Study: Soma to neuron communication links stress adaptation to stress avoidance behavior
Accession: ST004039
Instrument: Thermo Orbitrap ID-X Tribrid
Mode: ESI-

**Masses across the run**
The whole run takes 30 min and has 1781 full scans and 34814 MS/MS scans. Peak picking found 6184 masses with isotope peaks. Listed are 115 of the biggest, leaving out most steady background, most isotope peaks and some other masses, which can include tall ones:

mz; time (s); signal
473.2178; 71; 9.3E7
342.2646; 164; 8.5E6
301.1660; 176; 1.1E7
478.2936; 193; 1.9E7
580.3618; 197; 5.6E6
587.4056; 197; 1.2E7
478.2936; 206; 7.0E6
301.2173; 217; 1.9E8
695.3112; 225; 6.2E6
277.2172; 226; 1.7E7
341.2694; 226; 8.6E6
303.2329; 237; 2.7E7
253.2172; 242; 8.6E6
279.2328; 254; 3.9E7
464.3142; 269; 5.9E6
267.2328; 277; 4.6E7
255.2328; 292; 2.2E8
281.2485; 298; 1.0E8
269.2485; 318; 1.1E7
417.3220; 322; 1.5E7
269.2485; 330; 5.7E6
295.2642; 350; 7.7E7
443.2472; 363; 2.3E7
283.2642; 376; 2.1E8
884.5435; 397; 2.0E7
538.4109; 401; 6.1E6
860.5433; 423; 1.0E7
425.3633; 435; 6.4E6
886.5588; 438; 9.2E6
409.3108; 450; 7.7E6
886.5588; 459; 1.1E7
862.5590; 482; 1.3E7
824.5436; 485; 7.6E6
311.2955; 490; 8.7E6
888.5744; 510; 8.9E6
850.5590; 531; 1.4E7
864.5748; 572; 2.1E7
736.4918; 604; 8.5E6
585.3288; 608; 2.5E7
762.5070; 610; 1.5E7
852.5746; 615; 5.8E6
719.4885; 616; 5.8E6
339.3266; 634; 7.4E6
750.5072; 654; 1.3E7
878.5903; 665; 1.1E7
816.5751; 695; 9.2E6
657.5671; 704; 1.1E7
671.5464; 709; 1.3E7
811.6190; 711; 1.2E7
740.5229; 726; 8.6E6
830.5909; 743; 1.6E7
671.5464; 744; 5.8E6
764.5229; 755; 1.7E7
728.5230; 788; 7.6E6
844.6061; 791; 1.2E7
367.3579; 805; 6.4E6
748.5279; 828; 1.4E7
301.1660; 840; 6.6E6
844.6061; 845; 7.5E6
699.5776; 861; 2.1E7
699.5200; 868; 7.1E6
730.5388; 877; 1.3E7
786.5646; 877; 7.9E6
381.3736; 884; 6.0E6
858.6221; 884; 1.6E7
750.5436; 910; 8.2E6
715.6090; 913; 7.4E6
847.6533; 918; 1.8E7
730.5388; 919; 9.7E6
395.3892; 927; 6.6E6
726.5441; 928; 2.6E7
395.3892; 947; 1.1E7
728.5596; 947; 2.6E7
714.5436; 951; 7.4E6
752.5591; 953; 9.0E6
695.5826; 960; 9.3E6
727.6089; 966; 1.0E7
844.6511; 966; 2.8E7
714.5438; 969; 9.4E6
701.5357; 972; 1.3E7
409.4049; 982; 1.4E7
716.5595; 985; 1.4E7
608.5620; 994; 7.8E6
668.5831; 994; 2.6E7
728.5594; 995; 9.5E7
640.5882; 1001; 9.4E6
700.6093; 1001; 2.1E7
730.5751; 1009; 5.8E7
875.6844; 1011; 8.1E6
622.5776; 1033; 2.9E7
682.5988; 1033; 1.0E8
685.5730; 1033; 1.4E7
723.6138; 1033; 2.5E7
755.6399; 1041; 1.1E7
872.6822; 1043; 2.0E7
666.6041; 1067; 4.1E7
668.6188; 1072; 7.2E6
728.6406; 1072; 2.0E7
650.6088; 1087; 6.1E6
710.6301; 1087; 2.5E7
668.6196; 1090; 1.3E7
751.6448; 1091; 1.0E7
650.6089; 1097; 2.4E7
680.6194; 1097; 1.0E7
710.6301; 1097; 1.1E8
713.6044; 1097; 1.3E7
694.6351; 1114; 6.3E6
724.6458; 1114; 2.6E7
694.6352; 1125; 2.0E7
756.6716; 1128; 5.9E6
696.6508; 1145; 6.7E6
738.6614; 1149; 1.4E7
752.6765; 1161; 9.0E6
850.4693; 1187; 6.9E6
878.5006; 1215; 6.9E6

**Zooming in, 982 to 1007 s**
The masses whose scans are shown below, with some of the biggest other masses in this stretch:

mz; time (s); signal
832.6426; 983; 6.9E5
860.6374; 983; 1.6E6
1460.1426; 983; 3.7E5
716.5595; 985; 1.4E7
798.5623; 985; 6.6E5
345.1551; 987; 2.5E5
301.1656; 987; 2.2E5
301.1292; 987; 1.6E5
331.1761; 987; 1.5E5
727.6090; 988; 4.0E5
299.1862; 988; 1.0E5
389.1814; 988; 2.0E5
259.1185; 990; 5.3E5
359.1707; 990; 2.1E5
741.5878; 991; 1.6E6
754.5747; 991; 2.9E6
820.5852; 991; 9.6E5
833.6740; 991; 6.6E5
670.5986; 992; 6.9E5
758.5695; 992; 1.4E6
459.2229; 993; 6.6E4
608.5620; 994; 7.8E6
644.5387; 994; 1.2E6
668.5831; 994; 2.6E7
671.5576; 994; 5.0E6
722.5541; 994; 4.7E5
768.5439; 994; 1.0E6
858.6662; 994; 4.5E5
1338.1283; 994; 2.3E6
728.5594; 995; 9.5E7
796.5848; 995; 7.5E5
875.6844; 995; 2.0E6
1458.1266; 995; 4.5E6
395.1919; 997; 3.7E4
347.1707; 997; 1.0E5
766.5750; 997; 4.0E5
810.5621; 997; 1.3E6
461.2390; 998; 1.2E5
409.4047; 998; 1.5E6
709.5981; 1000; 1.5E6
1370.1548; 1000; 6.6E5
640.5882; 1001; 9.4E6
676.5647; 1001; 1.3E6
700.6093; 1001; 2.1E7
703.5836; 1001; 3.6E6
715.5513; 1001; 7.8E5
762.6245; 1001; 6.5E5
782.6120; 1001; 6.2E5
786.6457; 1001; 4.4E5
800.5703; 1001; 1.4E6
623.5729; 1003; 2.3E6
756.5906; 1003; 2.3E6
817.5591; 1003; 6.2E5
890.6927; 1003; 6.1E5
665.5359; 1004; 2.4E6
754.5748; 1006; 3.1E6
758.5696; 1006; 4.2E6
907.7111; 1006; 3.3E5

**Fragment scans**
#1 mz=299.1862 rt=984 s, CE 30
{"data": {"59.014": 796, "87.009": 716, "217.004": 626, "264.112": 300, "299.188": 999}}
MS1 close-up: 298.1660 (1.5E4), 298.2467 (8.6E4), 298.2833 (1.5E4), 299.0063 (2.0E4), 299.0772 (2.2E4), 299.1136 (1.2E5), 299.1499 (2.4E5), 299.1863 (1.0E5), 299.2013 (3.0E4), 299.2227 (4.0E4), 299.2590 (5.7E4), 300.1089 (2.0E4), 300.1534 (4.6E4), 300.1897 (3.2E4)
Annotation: Composition C16H27O5-; not identified further. Confidence 0.91.
Assigned peaks: 299.188 = C16H27O5- (precursor); 87.009 = C3H3O3-; 59.014 = C2H3O2-

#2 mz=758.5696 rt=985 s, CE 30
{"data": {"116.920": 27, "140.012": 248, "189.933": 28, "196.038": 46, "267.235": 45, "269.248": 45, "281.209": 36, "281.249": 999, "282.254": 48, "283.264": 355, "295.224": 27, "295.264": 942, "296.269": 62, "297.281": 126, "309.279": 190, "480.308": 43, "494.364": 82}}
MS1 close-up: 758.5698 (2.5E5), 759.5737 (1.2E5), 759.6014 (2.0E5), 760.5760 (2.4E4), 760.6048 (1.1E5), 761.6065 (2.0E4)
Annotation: [M-H]- of PE 37:1, C42H82NO8P (rule-based lipid annotation).
Assigned peaks: 295.264 = C19H35O2-; 283.264 = C18H35O2-; 281.249 = C18H33O2-; 269.248 = C17H33O2-; 196.038 = C5H11NO5P-; 140.012 = C2H7NO4P-

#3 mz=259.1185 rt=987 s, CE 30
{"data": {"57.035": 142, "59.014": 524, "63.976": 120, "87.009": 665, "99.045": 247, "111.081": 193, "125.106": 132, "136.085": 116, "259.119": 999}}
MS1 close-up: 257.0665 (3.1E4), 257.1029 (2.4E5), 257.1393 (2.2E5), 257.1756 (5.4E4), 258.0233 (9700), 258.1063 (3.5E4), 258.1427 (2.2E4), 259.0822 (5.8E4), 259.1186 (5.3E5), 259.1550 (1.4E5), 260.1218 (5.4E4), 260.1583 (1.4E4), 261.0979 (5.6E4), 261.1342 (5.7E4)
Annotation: Composition C12H19O6-; not identified further. Confidence 1.00.
Assigned peaks: 259.119 = C12H19O6- (precursor); 111.081 = C7H11O-; 99.045 = C5H7O2-; 87.009 = C3H3O3-; 59.014 = C2H3O2-; 57.035 = C3H5O-

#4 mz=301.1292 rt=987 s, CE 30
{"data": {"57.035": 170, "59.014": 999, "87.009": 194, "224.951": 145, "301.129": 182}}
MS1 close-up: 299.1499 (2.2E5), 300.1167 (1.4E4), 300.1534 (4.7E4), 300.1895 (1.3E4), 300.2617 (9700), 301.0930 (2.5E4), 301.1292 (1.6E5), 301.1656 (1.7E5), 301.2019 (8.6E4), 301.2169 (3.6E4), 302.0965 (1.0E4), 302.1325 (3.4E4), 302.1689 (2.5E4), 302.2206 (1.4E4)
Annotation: Composition C14H21O7-; not identified further. Confidence 0.98.
Assigned peaks: 301.129 = C14H21O7- (precursor); 87.009 = C3H3O3-; 59.014 = C2H3O2-; 57.035 = C3H5O-

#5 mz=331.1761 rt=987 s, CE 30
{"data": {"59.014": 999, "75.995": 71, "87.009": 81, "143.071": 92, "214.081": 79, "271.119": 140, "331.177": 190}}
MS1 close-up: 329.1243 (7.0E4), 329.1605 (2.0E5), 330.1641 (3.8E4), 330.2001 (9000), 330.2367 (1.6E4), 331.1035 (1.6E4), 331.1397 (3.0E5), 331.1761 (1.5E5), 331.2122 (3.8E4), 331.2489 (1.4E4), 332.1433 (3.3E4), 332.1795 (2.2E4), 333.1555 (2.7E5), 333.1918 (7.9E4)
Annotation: Composition C16H27O7-; not identified further. Confidence 0.98.
Assigned peaks: 331.177 = C16H27O7- (precursor); 271.119 = C13H19O6-; 143.071 = C7H11O3-; 87.009 = C3H3O3-; 59.014 = C2H3O2-

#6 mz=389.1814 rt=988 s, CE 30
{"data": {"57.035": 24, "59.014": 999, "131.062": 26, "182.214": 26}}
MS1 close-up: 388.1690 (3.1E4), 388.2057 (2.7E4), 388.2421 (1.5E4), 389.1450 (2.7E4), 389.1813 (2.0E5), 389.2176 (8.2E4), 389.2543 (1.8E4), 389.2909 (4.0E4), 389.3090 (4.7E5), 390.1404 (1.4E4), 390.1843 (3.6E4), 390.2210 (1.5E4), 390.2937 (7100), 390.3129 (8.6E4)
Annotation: Composition C18H29O9-; not identified further. Confidence 0.94.
Assigned peaks: 59.014 = C2H3O2-

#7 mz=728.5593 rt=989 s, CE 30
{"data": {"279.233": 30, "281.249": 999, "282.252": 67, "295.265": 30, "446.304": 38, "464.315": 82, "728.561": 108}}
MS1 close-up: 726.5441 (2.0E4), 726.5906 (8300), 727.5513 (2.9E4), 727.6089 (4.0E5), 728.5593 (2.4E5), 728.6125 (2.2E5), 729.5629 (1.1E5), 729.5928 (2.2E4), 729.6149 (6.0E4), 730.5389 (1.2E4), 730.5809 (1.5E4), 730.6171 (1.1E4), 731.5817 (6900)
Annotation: Composition C41H79NO7P-; not identified further. Confidence 1.00. Class: Glycerophospholipids.
Assigned peaks: 728.561 = C41H79NO7P- (precursor); 464.315 = C23H47NO6P-; 281.249 = C18H33O2-

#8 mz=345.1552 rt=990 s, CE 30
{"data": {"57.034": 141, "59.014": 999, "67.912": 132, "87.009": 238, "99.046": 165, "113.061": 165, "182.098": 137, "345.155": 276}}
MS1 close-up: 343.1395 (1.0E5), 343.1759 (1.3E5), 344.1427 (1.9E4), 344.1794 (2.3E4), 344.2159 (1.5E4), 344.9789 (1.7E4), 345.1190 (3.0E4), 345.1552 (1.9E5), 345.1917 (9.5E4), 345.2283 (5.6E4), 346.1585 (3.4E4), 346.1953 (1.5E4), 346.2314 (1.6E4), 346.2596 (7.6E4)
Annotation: Composition C16H25O8-; not identified further. Confidence 0.97.
Assigned peaks: 345.155 = C16H25O8- (precursor); 113.061 = C6H9O2-; 99.046 = C5H7O2-; 87.009 = C3H3O3-; 59.014 = C2H3O2-; 57.034 = C3H5O-

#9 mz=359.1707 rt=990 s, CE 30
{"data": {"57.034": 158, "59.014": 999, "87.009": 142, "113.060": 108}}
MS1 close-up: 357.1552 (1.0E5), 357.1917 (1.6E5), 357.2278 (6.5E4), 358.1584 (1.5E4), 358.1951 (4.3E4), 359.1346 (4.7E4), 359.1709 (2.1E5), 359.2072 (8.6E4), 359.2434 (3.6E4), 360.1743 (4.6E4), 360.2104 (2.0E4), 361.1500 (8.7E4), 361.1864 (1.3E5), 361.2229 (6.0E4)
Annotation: Composition C17H27O8-; not identified further. Confidence 0.99.
Assigned peaks: 87.009 = C3H3O3-; 59.014 = C2H3O2-; 57.034 = C3H5O-

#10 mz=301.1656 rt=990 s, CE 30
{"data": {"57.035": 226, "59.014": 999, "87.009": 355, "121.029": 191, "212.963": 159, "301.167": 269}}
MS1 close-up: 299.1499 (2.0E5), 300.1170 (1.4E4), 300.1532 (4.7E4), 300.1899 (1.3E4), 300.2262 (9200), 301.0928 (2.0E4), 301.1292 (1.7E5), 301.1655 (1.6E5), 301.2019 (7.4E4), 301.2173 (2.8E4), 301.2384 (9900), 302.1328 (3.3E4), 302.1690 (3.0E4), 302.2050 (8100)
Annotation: Composition C15H25O6-; not identified further. Confidence 0.98.
Assigned peaks: 301.167 = C15H25O6- (precursor); 121.029 = C7H5O2-; 87.009 = C3H3O3-; 59.014 = C2H3O2-; 57.035 = C3H5O-

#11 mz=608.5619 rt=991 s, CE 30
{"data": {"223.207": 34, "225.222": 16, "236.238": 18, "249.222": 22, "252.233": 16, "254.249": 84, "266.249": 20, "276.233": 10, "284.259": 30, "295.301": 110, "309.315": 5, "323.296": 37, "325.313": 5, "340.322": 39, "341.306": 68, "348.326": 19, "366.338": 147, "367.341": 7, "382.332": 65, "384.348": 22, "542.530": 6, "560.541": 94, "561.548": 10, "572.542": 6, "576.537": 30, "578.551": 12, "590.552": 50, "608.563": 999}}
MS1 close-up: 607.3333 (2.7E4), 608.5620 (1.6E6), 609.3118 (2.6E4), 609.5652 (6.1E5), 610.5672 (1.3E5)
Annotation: Composition C38H74NO4-; not identified further. Confidence 1.00.
Assigned peaks: 608.563 = C38H74NO4- (precursor); 590.552 = C38H72NO3-; 578.551 = C37H72NO3-; 576.537 = C37H70NO3-; 560.541 = C37H70NO2-; 384.348 = C23H46NO3-; 382.332 = C23H44NO3-; 366.338 = C23H44NO2-; 348.326 = C23H42NO-; 341.306 = C21H41O3-; 340.322 = C21H42NO2-; 323.296 = C21H39O2-; 295.301 = C20H39O-; 284.259 = C17H34NO2-; 276.233 = C18H30NO-; 266.249 = C17H32NO-; 254.249 = C16H32NO-; 252.233 = C16H30NO-; 249.222 = C17H29O-; 236.238 = C16H30N-; 225.222 = C15H29O-; 223.207 = C15H27O-

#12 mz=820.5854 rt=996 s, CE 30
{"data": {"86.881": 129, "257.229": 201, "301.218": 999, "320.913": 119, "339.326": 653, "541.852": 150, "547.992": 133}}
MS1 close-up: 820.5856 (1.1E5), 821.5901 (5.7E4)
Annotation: [M-H]- of PE 42:5, C47H84NO8P. Confidence 0.94.
Assigned peaks: 339.326 = C22H43O2-; 301.218 = C20H29O2-

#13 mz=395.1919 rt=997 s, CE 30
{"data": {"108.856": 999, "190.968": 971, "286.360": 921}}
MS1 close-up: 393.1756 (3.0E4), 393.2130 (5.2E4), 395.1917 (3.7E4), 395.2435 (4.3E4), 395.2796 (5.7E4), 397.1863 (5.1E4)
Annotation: Ion formula probably C17H31O10-. This ion alone may not settle the call. The spectrum may be mixed.

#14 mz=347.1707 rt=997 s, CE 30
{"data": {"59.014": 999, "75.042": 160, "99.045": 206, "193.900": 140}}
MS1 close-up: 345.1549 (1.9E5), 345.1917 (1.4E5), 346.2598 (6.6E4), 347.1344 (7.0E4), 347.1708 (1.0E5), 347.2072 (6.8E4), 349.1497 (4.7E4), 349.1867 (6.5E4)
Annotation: Composition C16H27O8-; not identified further. Confidence 0.94.
Assigned peaks: 99.045 = C5H7O2-; 59.014 = C2H3O2-

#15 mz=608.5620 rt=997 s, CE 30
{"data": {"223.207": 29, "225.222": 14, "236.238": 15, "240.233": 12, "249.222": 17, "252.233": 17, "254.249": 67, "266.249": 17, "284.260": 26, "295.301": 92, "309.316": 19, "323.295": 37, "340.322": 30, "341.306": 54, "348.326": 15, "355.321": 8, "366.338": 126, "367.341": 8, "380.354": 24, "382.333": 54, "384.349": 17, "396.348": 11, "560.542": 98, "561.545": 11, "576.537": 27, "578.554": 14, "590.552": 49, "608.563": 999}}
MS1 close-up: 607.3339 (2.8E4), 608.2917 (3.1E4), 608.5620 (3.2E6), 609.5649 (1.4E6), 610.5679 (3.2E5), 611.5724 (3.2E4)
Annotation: Composition C38H74NO4-; not identified further. Confidence 1.00.
Assigned peaks: 608.563 = C38H74NO4- (precursor); 590.552 = C38H72NO3-; 576.537 = C37H70NO3-; 560.542 = C37H70NO2-; 396.348 = C24H46NO3-; 384.349 = C23H46NO3-; 382.333 = C23H44NO3-; 380.354 = C24H46NO2-; 366.338 = C23H44NO2-; 348.326 = C23H42NO-; 341.306 = C21H41O3-; 340.322 = C21H42NO2-; 323.295 = C21H39O2-; 309.316 = C21H41O-; 295.301 = C20H39O-; 284.260 = C17H34NO2-; 266.249 = C17H32NO-; 254.249 = C16H32NO-; 252.233 = C16H30NO-; 249.222 = C17H29O-; 240.233 = C15H30NO-; 236.238 = C16H30N-; 225.222 = C15H29O-; 223.207 = C15H27O-

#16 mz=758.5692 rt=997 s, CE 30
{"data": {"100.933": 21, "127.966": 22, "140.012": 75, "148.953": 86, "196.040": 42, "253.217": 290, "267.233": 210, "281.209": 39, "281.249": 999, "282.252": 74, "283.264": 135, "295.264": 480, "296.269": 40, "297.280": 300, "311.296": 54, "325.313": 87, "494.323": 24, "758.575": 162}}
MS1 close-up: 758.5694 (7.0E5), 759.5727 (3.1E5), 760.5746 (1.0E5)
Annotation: [M-H]- of PE 37:1, C42H82NO8P (rule-based lipid annotation).
Assigned peaks: 758.575 = C42H81NO8P- (precursor); 311.296 = C20H39O2-; 297.280 = C19H37O2-; 295.264 = C19H35O2-; 283.264 = C18H35O2-; 281.249 = C18H33O2-; 267.233 = C17H31O2-; 253.217 = C16H29O2-; 140.012 = C2H7NO4P-

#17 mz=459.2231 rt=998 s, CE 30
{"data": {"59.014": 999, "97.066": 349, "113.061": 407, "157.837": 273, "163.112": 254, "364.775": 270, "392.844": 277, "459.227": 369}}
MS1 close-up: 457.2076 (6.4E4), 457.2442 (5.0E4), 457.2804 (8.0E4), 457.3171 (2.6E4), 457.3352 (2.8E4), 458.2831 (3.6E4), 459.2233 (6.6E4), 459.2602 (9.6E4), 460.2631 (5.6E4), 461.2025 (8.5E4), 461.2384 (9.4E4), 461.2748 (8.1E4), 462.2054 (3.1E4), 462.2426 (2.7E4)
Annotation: Composition C22H35O10-; not identified further. This ion alone may not settle the call. Confidence 0.92.
Assigned peaks: 459.227 = C22H35O10- (precursor); 163.112 = C11H15O-; 113.061 = C6H9O2-; 97.066 = C6H9O-; 59.014 = C2H3O2-

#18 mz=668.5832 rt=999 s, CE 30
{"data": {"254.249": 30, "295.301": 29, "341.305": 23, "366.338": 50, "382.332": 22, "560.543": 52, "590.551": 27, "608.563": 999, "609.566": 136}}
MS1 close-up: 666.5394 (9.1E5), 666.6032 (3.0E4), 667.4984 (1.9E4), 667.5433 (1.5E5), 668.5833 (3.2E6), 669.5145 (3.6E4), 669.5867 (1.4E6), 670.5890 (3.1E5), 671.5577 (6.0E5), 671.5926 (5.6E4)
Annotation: Composition C40H78NO6-; not identified further. Confidence 1.00.
Assigned peaks: 608.563 = C38H74NO4-; 560.543 = C37H70NO2-; 366.338 = C23H44NO2-

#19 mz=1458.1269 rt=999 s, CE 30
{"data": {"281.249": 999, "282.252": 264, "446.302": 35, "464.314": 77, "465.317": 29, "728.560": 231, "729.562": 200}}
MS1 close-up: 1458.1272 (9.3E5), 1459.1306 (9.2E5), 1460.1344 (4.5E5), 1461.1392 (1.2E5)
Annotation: Comes out with scan 7, and together they fit one molecule, C41H80NO7P, as [M-H]- there and [2M-H]- here. That would make the ion C82H159N2O14P2-.
Assigned peaks: 464.314 = C23H47NO6P-; 281.249 = C18H33O2-

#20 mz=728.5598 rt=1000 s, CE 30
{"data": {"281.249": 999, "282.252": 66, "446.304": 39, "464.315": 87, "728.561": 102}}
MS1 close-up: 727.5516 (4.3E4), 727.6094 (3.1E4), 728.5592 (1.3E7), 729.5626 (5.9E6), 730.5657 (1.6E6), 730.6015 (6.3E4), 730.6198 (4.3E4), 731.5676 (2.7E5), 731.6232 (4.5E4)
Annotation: Composition C41H79NO7P-; not identified further. Confidence 1.00. Class: Glycerophospholipids.
Assigned peaks: 728.561 = C41H79NO7P- (precursor); 464.315 = C23H47NO6P-; 281.249 = C18H33O2-

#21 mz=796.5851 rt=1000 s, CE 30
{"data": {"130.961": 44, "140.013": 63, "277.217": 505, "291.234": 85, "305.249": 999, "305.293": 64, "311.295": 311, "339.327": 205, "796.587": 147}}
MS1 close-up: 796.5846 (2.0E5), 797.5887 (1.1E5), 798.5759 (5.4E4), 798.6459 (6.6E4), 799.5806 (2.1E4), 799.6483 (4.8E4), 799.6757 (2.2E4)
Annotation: phosphatidylethanolamine; PE 40:3; C45H84NO8P; [M-H]-. Only the total of carbons and double bonds is known.
Assigned peaks: 796.587 = C45H83NO8P- (precursor); 339.327 = C22H43O2-; 311.295 = C20H39O2-; 305.249 = C20H33O2-; 277.217 = C18H29O2-

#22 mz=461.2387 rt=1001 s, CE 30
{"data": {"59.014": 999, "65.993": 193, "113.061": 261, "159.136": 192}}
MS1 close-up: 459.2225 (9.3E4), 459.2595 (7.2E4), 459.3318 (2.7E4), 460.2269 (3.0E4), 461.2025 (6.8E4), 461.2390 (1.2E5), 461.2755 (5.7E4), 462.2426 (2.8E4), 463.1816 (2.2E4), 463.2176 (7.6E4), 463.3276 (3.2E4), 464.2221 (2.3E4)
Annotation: Composition C22H37O10-; not identified further. Confidence 1.00.
Assigned peaks: 113.061 = C6H9O2-; 59.014 = C2H3O2-

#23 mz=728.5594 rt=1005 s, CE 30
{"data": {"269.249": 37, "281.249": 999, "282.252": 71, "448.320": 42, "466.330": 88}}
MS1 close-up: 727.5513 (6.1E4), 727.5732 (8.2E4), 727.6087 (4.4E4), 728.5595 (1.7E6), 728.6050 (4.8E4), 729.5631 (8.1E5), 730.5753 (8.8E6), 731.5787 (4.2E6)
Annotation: C41H79NO7P-; most likely C41H80NO7P as [M-H]-. No structure assigned. Confidence 0.98. Class: Glycerophospholipids.
Assigned peaks: 466.330 = C23H49NO6P-; 448.320 = C23H47NO5P-; 281.249 = C18H33O2-

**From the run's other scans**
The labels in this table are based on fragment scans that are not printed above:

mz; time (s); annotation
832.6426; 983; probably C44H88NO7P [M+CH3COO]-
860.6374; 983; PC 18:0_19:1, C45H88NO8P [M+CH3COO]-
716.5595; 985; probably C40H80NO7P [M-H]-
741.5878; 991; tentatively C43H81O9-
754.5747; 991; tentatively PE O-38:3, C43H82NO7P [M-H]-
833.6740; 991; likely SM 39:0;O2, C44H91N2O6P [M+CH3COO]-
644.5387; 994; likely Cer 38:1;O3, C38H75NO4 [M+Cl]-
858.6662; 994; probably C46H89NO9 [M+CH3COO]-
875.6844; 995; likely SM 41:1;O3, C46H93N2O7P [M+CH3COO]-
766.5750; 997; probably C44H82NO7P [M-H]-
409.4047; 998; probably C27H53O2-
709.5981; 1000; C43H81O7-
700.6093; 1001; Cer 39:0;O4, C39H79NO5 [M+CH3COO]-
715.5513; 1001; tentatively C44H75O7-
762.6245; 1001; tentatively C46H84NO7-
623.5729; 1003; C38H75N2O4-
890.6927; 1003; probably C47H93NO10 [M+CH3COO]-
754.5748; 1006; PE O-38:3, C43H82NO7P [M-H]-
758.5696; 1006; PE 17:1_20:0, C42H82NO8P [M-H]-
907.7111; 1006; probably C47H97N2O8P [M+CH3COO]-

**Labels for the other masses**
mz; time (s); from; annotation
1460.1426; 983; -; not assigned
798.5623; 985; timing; probably [M-H+CH3COONa]- of the molecule that gives 716.5595 (C40H80NO7P)
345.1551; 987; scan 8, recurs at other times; C16H25O8- (perhaps background, or a peak's tail)
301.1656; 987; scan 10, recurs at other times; C15H25O6- (perhaps background, or a peak's tail)
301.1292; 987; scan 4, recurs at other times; C14H21O7- (perhaps background, or a peak's tail)
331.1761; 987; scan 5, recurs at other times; C16H27O7- (perhaps background, or a peak's tail)
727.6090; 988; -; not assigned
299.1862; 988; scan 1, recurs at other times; C16H27O5- (perhaps background, or a peak's tail)
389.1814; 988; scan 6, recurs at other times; C18H29O9- (perhaps background, or a peak's tail)
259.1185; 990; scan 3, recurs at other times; C12H19O6- (perhaps background, or a peak's tail)
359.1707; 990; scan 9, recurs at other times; C17H27O8- (perhaps background, or a peak's tail)
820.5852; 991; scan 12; PE 42:5, C47H84NO8P [M-H]-
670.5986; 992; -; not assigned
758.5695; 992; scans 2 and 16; PE 37:1, C42H82NO8P [M-H]-
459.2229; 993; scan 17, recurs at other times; probably C22H35O10- (perhaps background, or a peak's tail)
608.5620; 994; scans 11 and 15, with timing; probably [M-H]- of the molecule that gives 644.5387 (likely Cer 38:1;O3)
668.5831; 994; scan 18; C40H78NO6-
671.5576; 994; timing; probably [M+NO3]- of the molecule that gives 644.5387 (likely Cer 38:1;O3)
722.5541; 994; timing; probably [M+CF3COO]- of the molecule that gives 644.5387 (likely Cer 38:1;O3)
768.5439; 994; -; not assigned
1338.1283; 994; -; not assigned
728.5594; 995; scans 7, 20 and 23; probably C41H80NO7P [M-H]-
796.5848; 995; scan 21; PE 40:3, C45H84NO8P [M-H]-
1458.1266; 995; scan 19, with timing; probably [2M-H]- of the molecule that gives 728.5594 (C41H80NO7P)
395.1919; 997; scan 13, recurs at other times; tentatively C17H31O10- (the spectrum may be mixed) (perhaps background, or a peak's tail)
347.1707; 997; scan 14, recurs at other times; C16H27O8- (perhaps background, or a peak's tail)
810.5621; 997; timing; probably [M-H+CH3COONa]- of the molecule that gives 728.5594 (C41H80NO7P)
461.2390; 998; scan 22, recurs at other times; C22H37O10- (perhaps background, or a peak's tail)
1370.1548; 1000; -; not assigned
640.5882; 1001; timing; probably [M-H]- of the molecule that gives 700.6093 (Cer 39:0;O4)
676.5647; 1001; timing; probably [M+Cl]- of the molecule that gives 700.6093 (Cer 39:0;O4)
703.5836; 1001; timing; probably [M+NO3]- of the molecule that gives 700.6093 (Cer 39:0;O4)
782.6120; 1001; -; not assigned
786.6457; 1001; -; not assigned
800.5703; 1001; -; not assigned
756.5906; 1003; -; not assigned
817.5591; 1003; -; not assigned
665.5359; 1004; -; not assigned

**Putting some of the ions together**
- At 985 s, 2 masses probably come from one molecule, C40H80NO7P: 716.5595 [M-H]- and 798.5623 [M-H+CH3COONa]-.
- At 994 s, 4 masses probably come from one molecule, likely Cer 38:1;O3 (C38H75NO4): 644.5387 [M+Cl]-, 608.5620 [M-H]-, 671.5576 [M+NO3]- and 722.5541 [M+CF3COO]-.
- At 995 s, 3 masses probably come from one molecule, C41H80NO7P: 728.5594 [M-H]-, 810.5621 [M-H+CH3COONa]- and 1458.1266 [2M-H]-.
- At 1001 s, 4 masses probably come from one molecule, Cer 39:0;O4 (C39H79NO5): 700.6093 [M+CH3COO]-, 640.5882 [M-H]-, 676.5647 [M+Cl]- and 703.5836 [M+NO3]-.